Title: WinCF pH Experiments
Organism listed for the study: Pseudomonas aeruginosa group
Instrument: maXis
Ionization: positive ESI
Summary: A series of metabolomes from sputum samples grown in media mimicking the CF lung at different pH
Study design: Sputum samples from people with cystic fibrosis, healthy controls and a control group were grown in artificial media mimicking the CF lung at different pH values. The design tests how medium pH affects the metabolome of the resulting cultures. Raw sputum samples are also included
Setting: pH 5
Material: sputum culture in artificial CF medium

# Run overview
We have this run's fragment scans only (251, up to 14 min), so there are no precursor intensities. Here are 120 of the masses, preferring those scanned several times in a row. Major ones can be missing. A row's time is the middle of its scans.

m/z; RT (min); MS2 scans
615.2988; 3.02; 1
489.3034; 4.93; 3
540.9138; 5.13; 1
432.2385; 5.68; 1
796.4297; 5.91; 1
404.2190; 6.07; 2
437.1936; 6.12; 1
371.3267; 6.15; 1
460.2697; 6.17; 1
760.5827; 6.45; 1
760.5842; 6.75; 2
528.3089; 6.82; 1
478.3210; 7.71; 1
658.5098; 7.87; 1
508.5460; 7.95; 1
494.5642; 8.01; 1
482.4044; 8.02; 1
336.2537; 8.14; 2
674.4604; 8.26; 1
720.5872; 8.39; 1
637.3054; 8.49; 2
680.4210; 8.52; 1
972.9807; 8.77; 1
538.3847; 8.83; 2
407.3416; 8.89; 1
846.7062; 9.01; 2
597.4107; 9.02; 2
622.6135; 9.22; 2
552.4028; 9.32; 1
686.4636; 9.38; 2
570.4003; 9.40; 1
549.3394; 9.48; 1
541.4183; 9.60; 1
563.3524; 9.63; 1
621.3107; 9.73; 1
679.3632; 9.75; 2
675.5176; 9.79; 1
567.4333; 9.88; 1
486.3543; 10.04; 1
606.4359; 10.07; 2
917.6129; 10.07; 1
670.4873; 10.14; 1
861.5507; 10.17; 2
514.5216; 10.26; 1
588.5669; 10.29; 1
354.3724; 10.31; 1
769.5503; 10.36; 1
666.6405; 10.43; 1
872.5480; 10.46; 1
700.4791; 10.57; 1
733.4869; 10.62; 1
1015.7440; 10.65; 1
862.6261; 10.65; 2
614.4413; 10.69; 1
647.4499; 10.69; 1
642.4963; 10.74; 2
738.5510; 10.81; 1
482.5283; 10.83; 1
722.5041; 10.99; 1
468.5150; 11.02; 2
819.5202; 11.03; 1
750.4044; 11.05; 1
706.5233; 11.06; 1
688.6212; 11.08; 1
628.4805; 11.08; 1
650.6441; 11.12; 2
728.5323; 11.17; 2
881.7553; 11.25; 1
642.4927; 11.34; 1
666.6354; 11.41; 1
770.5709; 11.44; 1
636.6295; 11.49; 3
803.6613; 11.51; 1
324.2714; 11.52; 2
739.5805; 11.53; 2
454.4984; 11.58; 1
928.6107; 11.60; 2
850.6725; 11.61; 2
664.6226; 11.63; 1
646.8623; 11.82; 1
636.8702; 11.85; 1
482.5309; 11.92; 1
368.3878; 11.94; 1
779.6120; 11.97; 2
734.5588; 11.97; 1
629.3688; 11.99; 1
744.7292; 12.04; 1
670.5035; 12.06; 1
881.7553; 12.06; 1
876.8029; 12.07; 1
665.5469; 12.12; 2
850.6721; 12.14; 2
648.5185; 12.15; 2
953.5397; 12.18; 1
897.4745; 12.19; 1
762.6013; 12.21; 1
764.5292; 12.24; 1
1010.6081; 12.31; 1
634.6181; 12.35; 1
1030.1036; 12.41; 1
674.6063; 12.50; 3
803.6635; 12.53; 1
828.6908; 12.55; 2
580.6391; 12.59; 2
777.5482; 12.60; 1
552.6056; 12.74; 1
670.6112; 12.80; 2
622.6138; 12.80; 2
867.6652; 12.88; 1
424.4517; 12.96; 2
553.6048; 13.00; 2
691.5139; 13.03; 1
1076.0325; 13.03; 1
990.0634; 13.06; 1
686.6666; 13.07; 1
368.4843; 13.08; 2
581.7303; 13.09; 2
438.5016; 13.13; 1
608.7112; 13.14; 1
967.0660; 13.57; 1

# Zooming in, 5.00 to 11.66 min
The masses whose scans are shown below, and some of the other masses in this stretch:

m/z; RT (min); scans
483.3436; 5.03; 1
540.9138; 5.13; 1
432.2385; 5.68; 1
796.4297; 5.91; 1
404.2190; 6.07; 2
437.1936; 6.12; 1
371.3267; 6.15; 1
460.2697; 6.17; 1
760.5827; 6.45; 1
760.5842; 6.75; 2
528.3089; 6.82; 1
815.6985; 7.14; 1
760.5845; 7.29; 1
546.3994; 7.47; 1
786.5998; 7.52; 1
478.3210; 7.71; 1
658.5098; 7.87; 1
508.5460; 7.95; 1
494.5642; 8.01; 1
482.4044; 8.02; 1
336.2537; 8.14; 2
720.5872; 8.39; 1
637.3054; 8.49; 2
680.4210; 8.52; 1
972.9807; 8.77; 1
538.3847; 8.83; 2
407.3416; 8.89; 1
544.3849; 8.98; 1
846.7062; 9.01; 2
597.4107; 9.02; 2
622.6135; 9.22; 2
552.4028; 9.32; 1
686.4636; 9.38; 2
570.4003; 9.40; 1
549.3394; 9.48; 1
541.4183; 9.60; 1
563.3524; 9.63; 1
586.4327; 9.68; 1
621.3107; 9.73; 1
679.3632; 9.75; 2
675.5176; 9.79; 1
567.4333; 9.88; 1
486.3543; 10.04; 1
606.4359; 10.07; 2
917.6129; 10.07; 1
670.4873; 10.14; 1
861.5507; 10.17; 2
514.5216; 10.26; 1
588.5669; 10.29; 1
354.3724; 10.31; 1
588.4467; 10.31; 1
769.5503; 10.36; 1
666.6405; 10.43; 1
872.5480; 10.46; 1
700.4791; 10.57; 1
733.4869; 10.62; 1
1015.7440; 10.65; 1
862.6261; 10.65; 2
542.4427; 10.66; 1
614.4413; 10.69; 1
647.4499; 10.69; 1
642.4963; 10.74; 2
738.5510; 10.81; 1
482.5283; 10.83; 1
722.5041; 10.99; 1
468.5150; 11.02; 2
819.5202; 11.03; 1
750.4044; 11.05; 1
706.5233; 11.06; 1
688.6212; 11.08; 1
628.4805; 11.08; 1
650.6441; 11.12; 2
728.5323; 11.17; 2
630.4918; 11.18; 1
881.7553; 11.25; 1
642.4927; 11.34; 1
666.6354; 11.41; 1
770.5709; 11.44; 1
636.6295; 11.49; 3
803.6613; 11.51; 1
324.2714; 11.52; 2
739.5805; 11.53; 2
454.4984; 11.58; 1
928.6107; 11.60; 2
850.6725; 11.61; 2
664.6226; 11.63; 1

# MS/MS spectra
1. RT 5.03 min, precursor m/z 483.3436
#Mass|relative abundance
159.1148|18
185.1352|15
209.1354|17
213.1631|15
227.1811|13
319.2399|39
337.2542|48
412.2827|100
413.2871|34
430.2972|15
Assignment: glycocholic acid, CC(CCC(=O)NCC(=O)O)C1CCC2C3C(O)CC4CC(O)CCC4(C)C3CC(O)C12C or a close isomer (C26H43NO6, [M+NH4]+). Confidence 0.98. Likely class: Steroids and steroid derivatives.
Peak formulas, by exact mass:
  430.2972 C26H40NO4+ (loss of 2 H2O + NH3)
  412.2827 C26H38NO3+
  337.2542 C24H33O+
  319.2399 C24H31+
  213.1631 C16H21+
Structure candidates for C26H43NO6 [M+NH4]+, most likely first:
  0.23 glycocholic acid, CC(CCC(=O)NCC(=O)O)C1CCC2C3C(O)CC4CC(O)CCC4(C)C3CC(O)C12C
  0.12 glycohyocholic acid, CC(CCC(=O)NCC(=O)O)C1CCC2C3C(O)C(O)C4CC(O)CCC4(C)C3CCC12C
  0.10 CC(CCC(=O)NCC(=O)O)C1CCC2C3CC(O)C4CC(O)CCC4(C)C3CC(O)C12C
  0.55 other

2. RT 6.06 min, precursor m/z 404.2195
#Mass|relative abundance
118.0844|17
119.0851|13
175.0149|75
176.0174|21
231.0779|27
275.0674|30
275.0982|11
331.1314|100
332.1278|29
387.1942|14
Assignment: Ion formula probably C21H30N3O5+. This scan alone may not settle the call.

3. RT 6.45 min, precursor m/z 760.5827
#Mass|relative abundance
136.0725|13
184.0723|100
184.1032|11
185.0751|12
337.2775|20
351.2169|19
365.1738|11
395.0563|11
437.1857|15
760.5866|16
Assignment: Lipid: PC 34:1 (C42H82NO8P, [M+H]+).
Peak formulas, by exact mass:
  760.5866 C42H83NO8P+ precursor
  351.2169 C20H31O5+
  337.2775 C24H35N+•
  184.0723 C5H15NO4P+

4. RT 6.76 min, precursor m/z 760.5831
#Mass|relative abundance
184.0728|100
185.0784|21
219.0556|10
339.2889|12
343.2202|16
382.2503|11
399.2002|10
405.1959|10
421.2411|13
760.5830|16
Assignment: Likely the lipid PC 34:1 (C42H82NO8P, [M+H]+). Confidence 0.74.
Peak formulas, by exact mass:
  760.5830 C42H83NO8P+ precursor
  339.2889 C21H39O3+
  184.0728 C5H15NO4P+

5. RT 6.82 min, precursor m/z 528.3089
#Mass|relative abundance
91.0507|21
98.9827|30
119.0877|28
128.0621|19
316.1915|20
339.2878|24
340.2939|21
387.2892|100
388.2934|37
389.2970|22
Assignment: LPE 22:5, C27H46NO7P, [M+H]+; lysophosphatidylethanolamine by its class-specific fragments.
Peak formulas, by exact mass:
  387.2892 C25H39O3+
  339.2878 C21H39O3+
  316.1915 C19H26NO3+

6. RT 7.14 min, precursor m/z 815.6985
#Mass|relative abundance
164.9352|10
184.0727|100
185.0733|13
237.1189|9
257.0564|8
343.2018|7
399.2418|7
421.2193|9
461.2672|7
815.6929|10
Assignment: Lipid: SM 42:1;O2 (C47H95N2O6P, [M+H]+).
Peak formulas, by exact mass:
  815.6929 C47H96N2O6P+ precursor
  184.0727 C5H15NO4P+

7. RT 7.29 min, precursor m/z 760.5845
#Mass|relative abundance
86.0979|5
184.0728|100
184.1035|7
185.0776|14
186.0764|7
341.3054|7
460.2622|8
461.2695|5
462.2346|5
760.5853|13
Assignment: phosphatidylcholine; PC 34:1; C42H82NO8P; [M+H]+.
Peak formulas, by exact mass:
  760.5853 C42H83NO8P+ precursor
  341.3054 C21H41O3+
  186.0764 C8H12NO4+
  184.0728 C5H15NO4P+

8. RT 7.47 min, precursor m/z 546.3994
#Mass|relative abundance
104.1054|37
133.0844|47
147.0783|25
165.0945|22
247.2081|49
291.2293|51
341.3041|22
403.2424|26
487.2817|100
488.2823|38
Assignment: Ion formula probably C29H56NO8+. This scan alone may not settle the call. Some main peaks are unassigned, so the spectrum may be mixed.

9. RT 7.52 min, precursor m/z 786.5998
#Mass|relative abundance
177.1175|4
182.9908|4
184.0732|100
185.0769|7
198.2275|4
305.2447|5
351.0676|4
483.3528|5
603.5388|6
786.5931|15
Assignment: [M+H]+ of PC 36:2, C44H84NO8P (rule-based lipid annotation).
Peak formulas, by exact mass:
  786.5931 C44H85NO8P+ precursor
  184.0732 C5H15NO4P+

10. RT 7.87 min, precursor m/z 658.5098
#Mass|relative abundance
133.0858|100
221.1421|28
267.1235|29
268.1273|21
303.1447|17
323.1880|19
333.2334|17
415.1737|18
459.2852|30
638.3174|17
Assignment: Ion formula probably C33H72NO11+.

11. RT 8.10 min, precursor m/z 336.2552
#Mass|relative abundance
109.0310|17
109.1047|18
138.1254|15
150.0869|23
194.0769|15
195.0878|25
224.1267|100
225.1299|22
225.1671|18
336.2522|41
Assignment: Ion formula probably C20H34NO3+. Some main peaks are unassigned, so the spectrum may be mixed.

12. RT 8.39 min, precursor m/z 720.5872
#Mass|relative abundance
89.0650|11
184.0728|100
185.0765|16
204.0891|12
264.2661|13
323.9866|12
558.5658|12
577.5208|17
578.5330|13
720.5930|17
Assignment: Lipid: PC O-32:0 (C40H82NO7P, [M+H]+).
Peak formulas, by exact mass:
  720.5930 C40H83NO7P+ precursor
  577.5208 C37H69O4+
  184.0728 C5H15NO4P+

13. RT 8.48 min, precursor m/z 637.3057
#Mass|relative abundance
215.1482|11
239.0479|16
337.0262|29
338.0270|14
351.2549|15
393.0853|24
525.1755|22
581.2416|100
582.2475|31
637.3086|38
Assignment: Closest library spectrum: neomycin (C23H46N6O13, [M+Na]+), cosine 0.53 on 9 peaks; too weak to name it. No formula scored well. Precursor loses C4H8 to 581.2416.

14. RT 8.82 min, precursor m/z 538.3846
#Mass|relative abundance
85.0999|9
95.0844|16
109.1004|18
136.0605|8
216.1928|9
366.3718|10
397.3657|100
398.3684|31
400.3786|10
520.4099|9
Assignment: Level 3: LPE 22:0 | C27H56NO7P | [M+H]+.
Peak formulas, by exact mass:
  400.3786 C24H50NO3+
  397.3657 C25H49O3+
  366.3718 C24H48NO+
  136.0605 C4H10NO4+
  109.1004 C8H13+
  95.0844 C7H11+

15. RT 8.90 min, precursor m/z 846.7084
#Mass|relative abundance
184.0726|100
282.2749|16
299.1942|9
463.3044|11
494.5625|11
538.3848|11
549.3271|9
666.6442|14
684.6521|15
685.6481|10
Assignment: Ion formula probably C48H98N2O7P+. The selected precursor is its M+1 isotope peak. Confidence 0.61.

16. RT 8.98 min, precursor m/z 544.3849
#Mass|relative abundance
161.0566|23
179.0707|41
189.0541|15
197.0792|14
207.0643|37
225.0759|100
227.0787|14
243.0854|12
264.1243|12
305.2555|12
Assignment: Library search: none. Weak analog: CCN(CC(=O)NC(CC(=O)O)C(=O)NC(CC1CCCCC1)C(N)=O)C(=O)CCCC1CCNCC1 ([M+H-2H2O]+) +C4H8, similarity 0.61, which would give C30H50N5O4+. No formula scored well.

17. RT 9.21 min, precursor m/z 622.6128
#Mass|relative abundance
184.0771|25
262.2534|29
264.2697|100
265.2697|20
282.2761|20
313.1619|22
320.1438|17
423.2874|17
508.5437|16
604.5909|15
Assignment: Lipid: Cer 18:1;O2/22:0 (C40H79NO3, [M+H]+).
Peak formulas, by exact mass:
  508.5437 C34H70NO+
  264.2697 C18H34N+
  262.2534 C18H32N+

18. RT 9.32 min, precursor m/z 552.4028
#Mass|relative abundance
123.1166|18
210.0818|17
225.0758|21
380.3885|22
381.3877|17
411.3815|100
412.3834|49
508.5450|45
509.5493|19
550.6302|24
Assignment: Level 3: LPE 23:0 | C28H58NO7P | [M+H]+.
Peak formulas, by exact mass:
  411.3815 C26H51O3+
  380.3885 C25H50NO+
  123.1166 C9H15+

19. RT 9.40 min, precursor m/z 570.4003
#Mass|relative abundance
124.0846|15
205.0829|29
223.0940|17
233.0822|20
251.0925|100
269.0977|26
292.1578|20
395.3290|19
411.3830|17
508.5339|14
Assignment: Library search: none. No formula scored well.

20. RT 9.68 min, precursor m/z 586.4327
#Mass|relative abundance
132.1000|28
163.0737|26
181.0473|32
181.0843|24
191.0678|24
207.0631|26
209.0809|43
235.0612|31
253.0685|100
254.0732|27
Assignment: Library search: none. No formula scored well.

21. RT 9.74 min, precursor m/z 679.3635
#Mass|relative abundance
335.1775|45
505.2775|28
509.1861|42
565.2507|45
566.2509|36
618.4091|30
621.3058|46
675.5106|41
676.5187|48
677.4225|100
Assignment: Ion formula probably C35H57N2O7P2+. This ion alone may not settle the call.

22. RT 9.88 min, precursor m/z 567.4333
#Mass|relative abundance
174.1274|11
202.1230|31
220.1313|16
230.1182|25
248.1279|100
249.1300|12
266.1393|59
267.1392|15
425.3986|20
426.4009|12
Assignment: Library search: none. No formula scored well. By mass alone: 174.1274 C12H16N+.

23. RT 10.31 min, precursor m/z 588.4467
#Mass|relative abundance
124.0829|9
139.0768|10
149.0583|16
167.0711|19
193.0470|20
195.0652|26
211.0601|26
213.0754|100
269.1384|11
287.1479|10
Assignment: Likely formula C32H58O8 ([M+NH4]+, ion C32H62NO8+). This scan alone may not settle the call. Confidence 0.72.
Peak formulas, by exact mass:
  287.1479 C14H23O6+
  269.1384 C14H21O5+
  213.0754 C10H13O5+
  211.0601 C10H11O5+
  195.0652 C10H11O4+
  167.0711 C9H11O3+
Structure candidates for C32H58O8 [M+NH4]+, most likely first:
  0.21 tris(2-ethylhexyl) 2-acetyloxypropane-1,2,3-tricarboxylate, CCCCC(CC)COC(=O)CC(CC(=O)OCC(CC)CCCC)(OC(C)=O)C(=O)OCC(CC)CCCC
  0.79 other

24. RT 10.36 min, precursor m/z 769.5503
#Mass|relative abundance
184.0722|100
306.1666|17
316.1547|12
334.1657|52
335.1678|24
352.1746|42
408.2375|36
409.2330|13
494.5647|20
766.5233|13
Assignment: Likely formula C42H74NO8P ([M+NH4]+, ion C42H78N2O8P+). Confidence 0.74.
Peak formulas, by exact mass:
  494.5647 C34H72N+
  334.1657 C18H24NO5+
  316.1547 C18H22NO4+
  184.0722 C5H15NO4P+

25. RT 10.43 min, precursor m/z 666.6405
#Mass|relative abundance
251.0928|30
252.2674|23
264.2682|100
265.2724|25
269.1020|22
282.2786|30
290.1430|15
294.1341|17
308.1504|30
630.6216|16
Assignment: Likely the lipid Cer 42:1;O3 (C42H83NO4, [M+H]+). Confidence 0.74.
Peak formulas, by exact mass:
  630.6216 C42H80NO2+ (loss of 2 H2O)
  282.2786 C18H36NO+
  264.2682 C18H34N+
  252.2674 C17H34N+

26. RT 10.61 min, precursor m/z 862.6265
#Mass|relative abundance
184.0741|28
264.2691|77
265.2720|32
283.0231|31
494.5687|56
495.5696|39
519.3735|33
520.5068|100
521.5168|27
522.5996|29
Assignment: Likely the lipid Hex2Cer 34:1;O2 (C46H87NO13, [M+H]+).

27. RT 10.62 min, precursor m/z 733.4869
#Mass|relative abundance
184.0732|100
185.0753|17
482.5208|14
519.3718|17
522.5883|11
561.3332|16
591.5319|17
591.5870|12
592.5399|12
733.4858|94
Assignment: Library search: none. No formula scored well.

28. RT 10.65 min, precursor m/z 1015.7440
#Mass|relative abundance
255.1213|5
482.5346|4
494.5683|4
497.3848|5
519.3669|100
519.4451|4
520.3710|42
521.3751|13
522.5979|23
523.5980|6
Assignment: Ion formula probably C58H104NaO12+. Confidence 0.60.
Peak formulas, by exact mass:
  497.3848 C29H53O6+

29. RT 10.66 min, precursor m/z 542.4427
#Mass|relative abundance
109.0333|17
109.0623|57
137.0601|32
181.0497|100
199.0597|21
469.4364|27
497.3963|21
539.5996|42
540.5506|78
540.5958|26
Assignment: Ion formula probably C31H60NO6+. Some main peaks are unassigned, so the spectrum may be mixed.

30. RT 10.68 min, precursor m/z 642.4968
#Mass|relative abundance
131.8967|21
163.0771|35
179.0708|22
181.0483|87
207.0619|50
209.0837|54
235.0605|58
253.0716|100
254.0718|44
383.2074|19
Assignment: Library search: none. No formula scored well.

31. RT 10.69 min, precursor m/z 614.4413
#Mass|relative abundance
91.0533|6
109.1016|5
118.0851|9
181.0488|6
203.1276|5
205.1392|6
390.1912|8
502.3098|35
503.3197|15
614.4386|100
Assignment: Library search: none. No formula scored well. By mass alone: 118.0851 C5H12NO2+, 109.1016 C8H13+.

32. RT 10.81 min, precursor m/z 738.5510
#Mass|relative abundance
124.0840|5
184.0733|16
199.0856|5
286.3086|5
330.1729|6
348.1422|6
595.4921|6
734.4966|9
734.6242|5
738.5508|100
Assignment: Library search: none. No formula scored well.

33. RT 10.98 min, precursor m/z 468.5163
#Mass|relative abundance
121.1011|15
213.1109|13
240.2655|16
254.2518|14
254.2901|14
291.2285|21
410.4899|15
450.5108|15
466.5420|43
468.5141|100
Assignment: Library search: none. No formula scored well. By mass alone: 121.1011 C9H13+.

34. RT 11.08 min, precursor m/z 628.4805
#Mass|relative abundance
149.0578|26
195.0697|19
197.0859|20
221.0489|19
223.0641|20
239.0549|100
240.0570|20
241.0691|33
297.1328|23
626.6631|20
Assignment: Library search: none. No formula scored well.

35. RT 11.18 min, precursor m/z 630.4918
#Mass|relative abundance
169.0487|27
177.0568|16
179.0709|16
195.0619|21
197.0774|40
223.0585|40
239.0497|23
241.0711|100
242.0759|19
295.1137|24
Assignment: Ion formula probably C35H68NO8+. Confidence 0.54.
Peak formulas, by exact mass:
  241.0711 C11H13O6+
  223.0585 C11H11O5+
  179.0709 C10H11O3+
  177.0568 C13H7N+•
  169.0487 C8H9O4+

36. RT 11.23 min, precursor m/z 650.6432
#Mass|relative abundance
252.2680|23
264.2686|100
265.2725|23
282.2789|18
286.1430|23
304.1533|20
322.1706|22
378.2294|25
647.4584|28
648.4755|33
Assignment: Fragments are those of a ceramide. Mass fits Cer 18:1;O2/24:0, C42H83NO3, as [M+H]+.
Peak formulas, by exact mass:
  282.2789 C18H36NO+
  264.2686 C18H34N+
  252.2680 C17H34N+

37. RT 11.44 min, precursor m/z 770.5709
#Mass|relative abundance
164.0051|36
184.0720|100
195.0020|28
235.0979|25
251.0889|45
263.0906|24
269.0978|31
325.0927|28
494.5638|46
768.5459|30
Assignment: Ion formula probably C43H81NO8P+.

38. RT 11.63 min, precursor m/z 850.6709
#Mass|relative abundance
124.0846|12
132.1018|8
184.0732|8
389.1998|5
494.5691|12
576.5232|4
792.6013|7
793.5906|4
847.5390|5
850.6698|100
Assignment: Level 3: PC O-42:5 | C50H92NO7P | [M+H]+. Only the total of carbons and double bonds is known.
Peak formulas, by exact mass:
  850.6698 C50H93NO7P+ precursor
  792.6013 C47H85O7P+•
  184.0732 C5H15NO4P+
  132.1018 C6H14NO2+

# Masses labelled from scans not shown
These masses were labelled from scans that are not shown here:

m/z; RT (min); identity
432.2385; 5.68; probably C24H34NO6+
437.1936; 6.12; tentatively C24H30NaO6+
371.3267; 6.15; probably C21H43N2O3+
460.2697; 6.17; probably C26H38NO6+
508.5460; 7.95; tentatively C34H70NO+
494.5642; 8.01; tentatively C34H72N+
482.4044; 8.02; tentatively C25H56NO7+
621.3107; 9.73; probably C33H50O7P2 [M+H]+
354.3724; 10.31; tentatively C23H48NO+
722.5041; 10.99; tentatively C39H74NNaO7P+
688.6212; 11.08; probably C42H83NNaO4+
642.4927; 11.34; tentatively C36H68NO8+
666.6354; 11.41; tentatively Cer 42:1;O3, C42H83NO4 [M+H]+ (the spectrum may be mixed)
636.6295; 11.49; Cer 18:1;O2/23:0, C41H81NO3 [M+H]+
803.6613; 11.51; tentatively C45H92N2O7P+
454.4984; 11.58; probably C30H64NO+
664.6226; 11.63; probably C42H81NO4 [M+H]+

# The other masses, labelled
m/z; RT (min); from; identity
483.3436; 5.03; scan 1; glycocholic acid or an isomer, C26H43NO6 [M+NH4]+
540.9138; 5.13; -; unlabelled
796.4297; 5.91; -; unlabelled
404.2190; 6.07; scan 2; tentatively C21H30N3O5+
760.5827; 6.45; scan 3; PC 34:1, C42H82NO8P [M+H]+
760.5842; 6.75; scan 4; likely PC 34:1, C42H82NO8P [M+H]+
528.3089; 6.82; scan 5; LPE 22:5, C27H46NO7P [M+H]+
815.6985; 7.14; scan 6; SM 42:1;O2, C47H95N2O6P [M+H]+
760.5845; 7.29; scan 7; PC 34:1, C42H82NO8P [M+H]+
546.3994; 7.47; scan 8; tentatively C29H56NO8+ (the spectrum may be mixed)
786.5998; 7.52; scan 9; PC 36:2, C44H84NO8P [M+H]+
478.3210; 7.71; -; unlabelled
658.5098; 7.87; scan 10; tentatively C33H72NO11+
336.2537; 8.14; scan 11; tentatively C20H34NO3+ (the spectrum may be mixed)
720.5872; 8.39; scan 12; PC O-32:0, C40H82NO7P [M+H]+
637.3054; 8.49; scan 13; unlabelled
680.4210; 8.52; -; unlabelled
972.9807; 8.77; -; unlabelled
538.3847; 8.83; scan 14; LPE 22:0, C27H56NO7P [M+H]+
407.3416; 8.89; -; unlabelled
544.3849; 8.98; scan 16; unlabelled
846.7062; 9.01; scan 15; perhaps an isotope peak of C48H98N2O7P+
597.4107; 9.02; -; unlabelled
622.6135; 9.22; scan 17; Cer 18:1;O2/22:0, C40H79NO3 [M+H]+
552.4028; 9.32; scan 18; LPE 23:0, C28H58NO7P [M+H]+
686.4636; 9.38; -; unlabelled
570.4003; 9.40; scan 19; unlabelled
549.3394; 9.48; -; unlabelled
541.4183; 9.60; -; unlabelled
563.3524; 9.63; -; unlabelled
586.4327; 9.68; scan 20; unlabelled
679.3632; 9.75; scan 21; tentatively C35H57N2O7P2+
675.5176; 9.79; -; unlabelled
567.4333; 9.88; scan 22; unlabelled
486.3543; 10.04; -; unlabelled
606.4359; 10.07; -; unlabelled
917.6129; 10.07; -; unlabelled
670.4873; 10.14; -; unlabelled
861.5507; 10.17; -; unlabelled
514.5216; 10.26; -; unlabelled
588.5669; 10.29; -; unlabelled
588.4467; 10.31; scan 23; probably C32H58O8 [M+NH4]+
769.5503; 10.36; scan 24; probably C42H74NO8P [M+NH4]+
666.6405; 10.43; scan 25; likely Cer 42:1;O3, C42H83NO4 [M+H]+
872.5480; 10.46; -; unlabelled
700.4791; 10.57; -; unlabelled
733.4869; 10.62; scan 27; unlabelled
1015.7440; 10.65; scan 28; tentatively C58H104NaO12+
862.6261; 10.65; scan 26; likely Hex2Cer 34:1;O2, C46H87NO13 [M+H]+
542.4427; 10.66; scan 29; tentatively C31H60NO6+ (the spectrum may be mixed)
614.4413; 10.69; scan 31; unlabelled
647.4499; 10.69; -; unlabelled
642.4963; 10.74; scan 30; unlabelled
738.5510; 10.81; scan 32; unlabelled
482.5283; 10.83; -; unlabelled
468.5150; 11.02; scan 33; unlabelled
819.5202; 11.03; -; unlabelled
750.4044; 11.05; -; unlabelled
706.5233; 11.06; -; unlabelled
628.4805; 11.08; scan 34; unlabelled
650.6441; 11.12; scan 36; Cer 18:1;O2/24:0, C42H83NO3 [M+H]+
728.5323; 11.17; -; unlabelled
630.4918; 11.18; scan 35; tentatively C35H68NO8+
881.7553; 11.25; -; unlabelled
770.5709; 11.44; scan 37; tentatively C43H81NO8P+
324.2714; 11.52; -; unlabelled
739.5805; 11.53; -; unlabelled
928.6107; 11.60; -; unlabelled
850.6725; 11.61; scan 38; PC O-42:5, C50H92NO7P [M+H]+